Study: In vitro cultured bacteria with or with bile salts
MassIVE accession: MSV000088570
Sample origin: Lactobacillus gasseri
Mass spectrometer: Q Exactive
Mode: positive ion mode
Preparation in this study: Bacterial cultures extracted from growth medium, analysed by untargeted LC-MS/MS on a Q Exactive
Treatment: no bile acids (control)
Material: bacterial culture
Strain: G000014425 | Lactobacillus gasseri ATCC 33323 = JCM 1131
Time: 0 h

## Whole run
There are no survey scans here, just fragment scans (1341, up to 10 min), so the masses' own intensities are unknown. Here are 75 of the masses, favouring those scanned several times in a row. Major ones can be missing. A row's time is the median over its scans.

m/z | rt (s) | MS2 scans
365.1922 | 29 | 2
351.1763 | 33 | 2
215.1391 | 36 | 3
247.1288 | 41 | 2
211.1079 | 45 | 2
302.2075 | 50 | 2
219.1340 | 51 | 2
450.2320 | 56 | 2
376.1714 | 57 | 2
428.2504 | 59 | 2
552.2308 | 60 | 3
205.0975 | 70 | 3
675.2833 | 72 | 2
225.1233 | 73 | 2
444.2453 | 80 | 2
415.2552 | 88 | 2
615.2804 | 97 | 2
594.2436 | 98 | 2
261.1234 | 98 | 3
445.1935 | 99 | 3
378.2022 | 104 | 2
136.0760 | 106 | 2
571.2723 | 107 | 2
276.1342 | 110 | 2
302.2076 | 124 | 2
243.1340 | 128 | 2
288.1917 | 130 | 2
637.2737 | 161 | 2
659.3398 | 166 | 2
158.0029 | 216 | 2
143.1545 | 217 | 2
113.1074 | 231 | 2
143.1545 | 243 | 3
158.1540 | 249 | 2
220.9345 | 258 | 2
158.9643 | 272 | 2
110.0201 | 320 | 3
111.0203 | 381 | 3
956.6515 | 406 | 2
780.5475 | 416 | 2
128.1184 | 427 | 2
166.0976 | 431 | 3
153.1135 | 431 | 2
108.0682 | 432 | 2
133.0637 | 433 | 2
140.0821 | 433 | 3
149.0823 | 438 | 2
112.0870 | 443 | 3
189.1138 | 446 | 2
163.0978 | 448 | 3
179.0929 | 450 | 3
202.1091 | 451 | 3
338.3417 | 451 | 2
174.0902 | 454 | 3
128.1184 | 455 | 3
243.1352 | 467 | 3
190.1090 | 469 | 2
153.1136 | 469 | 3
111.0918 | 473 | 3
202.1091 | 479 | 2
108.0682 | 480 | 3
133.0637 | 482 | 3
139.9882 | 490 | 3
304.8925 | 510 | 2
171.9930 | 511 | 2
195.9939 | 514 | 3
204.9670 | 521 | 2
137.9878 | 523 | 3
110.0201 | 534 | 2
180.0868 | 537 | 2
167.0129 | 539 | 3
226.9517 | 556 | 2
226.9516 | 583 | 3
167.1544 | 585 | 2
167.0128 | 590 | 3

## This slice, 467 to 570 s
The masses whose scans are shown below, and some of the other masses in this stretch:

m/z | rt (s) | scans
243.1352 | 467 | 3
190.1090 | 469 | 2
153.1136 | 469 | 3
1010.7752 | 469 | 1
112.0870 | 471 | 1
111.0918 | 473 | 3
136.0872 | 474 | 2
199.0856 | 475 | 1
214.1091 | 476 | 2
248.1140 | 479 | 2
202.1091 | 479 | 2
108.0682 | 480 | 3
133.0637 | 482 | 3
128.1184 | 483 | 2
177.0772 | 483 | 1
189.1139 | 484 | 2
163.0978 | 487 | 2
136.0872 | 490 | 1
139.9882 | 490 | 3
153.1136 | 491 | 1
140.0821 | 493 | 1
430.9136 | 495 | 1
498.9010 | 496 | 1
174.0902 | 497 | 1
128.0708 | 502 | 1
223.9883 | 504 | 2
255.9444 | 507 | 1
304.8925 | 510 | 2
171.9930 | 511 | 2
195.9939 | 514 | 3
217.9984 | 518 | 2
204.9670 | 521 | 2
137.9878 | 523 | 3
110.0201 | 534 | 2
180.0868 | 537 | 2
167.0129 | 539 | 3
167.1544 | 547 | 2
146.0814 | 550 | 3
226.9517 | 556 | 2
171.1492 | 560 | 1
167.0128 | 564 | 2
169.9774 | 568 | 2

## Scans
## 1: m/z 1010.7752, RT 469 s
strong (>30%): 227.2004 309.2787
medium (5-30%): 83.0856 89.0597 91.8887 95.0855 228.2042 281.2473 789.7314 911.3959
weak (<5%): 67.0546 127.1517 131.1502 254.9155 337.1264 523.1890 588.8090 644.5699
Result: [M+NH4]+ of C54H104O15; a weak lead is CCCCCCCCC=CCCCCCCCC(=O)OCCOCCOCCOCCOCCOCCOCCOCCOCCOCCOCCOCCOC(=O)CCCCCCCCCCC or something close to it.

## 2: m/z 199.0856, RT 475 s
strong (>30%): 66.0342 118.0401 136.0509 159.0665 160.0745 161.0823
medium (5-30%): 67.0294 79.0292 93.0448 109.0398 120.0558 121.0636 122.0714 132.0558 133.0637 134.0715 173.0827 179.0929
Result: Low-mass fragments fit 159.0665 C8H7N4+, 132.0558 C7H6N3+, 109.0398 C5H5N2O+, 79.0292 C4H3N2+, 66.0342 C4H4N+.

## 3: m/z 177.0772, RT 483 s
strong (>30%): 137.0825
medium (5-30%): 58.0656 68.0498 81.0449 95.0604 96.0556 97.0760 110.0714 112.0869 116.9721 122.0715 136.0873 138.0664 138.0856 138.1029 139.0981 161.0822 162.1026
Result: Tentative composition C8H9N4O+. A better scan would help confirm this.

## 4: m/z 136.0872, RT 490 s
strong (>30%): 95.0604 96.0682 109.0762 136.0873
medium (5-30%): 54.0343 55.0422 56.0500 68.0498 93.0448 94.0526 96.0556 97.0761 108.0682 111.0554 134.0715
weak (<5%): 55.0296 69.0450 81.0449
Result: The ion is C7H10N3+.

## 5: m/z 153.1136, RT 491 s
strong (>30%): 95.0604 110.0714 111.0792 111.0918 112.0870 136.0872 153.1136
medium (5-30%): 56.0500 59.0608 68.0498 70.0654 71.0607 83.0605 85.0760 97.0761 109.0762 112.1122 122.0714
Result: The ion is C7H13N4+.

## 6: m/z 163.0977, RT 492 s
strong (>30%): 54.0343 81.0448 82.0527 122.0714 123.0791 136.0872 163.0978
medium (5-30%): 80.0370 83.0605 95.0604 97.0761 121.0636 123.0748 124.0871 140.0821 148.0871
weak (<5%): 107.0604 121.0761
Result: The ion is C8H11N4+.

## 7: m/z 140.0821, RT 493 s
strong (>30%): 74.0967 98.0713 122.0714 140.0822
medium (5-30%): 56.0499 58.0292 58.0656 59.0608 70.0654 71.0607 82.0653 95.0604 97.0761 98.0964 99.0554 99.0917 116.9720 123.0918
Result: Ion C6H10N3O+, likely [M+H]+ of C6H9N3O; structure open.

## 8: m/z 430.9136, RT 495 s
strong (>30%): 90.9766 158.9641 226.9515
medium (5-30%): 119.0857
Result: Likely salt cluster ion.

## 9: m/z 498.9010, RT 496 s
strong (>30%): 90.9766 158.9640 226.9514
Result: Likely salt cluster ion.

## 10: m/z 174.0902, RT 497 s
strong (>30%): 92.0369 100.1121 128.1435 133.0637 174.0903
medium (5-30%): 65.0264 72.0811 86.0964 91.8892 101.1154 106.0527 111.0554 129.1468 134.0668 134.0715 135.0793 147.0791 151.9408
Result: Low-mass fragments fit 134.0715 C7H8N3+, 100.1121 C6H14N+, 86.0964 C5H12N+, 72.0811 C4H10N+. Commonly read as 86.0964 (leucine or isoleucine immonium), though other structures fit.

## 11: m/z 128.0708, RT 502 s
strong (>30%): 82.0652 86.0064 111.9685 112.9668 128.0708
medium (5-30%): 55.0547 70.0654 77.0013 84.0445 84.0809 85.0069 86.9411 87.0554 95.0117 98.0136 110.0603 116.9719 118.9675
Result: Mass differences fit CH2O2 to 82.0652. Tentative composition C6H10NO2+. Much of the strong signal is not assigned to this ion.

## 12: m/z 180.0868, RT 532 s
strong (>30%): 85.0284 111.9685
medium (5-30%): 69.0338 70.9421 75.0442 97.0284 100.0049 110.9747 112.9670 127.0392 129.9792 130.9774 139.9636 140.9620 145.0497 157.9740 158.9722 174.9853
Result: Tentative composition C6H14NO5+. Much of the strong signal is not assigned to this ion.

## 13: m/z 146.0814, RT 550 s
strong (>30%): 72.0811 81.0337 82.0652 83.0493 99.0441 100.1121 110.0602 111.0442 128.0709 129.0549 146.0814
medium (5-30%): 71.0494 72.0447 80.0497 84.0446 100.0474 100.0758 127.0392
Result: Ion C6H12NO3+, likely [M+H]+ of C6H11NO3; structure open.

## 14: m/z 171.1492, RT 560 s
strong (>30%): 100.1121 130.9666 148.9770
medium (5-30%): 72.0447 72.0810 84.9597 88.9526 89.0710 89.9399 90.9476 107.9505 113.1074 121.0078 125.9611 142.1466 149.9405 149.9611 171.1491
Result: Ion C9H19N2O+, likely [M+H]+ of C9H18N2O; structure open. Much of the strong signal is not assigned to this ion.

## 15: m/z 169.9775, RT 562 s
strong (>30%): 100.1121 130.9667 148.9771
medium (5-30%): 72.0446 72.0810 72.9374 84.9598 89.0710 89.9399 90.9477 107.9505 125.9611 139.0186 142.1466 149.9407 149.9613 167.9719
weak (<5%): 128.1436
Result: Probably not a sample metabolite as such: iron adduct ion, FeC4H6N2O2+.

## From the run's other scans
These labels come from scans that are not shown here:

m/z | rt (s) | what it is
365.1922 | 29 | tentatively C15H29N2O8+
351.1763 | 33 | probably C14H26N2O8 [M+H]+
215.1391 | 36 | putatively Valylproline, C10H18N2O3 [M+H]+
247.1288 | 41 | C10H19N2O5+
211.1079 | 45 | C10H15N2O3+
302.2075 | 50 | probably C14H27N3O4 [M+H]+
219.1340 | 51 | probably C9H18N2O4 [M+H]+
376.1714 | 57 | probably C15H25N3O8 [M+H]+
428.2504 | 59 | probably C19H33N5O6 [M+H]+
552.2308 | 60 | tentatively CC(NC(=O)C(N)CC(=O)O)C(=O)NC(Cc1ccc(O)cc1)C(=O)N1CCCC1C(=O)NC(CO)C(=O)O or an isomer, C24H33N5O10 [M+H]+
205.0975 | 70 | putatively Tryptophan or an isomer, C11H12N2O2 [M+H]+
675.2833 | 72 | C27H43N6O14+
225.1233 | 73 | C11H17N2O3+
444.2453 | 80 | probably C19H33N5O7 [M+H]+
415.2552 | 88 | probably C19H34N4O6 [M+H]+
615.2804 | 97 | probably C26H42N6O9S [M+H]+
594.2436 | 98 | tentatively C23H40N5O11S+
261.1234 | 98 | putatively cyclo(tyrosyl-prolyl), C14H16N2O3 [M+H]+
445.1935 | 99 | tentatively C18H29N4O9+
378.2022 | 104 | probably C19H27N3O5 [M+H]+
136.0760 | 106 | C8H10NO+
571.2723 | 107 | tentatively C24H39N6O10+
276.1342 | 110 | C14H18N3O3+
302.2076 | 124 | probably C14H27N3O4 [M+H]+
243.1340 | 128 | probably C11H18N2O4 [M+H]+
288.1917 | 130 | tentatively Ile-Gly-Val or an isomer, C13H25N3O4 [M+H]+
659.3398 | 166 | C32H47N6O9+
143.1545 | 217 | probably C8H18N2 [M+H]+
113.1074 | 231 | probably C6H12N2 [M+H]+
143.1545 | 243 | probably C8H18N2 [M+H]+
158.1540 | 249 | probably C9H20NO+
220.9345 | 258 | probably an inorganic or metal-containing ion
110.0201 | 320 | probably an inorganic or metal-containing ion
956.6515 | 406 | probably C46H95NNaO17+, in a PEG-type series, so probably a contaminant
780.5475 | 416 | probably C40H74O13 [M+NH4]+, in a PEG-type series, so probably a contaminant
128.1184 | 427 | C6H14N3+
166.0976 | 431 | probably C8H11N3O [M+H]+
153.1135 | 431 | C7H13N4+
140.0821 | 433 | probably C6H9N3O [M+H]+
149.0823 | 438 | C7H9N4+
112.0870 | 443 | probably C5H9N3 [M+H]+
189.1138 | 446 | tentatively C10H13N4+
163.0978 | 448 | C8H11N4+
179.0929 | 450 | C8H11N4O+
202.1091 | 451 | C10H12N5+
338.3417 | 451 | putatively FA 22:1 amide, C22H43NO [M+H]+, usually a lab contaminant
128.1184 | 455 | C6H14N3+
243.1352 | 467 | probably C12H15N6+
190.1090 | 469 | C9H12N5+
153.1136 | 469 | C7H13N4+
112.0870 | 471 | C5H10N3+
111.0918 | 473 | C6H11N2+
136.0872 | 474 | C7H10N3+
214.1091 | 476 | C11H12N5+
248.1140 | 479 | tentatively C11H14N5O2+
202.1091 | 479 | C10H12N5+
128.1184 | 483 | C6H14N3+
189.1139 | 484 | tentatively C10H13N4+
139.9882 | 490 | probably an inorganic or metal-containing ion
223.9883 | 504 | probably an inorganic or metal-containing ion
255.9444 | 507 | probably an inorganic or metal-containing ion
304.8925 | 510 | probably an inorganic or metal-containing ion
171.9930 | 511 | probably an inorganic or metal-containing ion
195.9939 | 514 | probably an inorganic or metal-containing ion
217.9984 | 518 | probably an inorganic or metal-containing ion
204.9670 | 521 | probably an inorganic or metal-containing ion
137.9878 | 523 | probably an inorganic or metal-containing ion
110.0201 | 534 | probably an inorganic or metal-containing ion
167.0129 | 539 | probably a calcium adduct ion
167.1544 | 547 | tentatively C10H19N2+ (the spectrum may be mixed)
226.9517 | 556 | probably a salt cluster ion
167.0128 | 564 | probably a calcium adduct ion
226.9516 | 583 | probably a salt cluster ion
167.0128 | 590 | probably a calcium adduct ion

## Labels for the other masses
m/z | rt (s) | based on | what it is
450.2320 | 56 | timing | probably [M+Na]+ of the molecule that gives 428.2504 (C19H33N5O6)
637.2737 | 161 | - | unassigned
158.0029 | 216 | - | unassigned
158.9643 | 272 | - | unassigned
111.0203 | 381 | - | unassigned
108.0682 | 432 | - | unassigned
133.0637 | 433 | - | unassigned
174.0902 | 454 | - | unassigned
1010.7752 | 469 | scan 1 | tentatively CCCCCCCCC=CCCCCCCCC(=O)OCCOCCOCCOCCOCCOCCOCCOCCOCCOCCOCCOCCOC(=O)CCCCCCCCCCC or an isomer, C54H104O15 [M+NH4]+, usually a lab contaminant
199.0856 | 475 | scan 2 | unassigned
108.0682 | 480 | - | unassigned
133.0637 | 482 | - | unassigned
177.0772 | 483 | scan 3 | tentatively C8H9N4O+
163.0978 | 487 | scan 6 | C8H11N4+
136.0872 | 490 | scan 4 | C7H10N3+
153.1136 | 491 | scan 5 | C7H13N4+
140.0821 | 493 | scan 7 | probably C6H9N3O [M+H]+
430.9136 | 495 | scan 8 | probably a salt cluster ion
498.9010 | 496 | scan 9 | probably a salt cluster ion
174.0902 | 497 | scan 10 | unassigned
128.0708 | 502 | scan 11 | tentatively C6H10NO2+ (the spectrum may be mixed)
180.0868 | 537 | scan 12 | tentatively C6H14NO5+ (the spectrum may be mixed)
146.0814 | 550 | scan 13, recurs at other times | probably C6H11NO3 [M+H]+ (perhaps background, or a peak's tail)
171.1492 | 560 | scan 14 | probably C9H18N2O [M+H]+ (the spectrum may be mixed)
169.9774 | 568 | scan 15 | probably an iron adduct ion
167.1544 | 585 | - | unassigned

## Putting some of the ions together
- At 59 s, 2 masses probably come from one molecule, C19H33N5O6: 428.2504 [M+H]+ and 450.2320 [M+Na]+.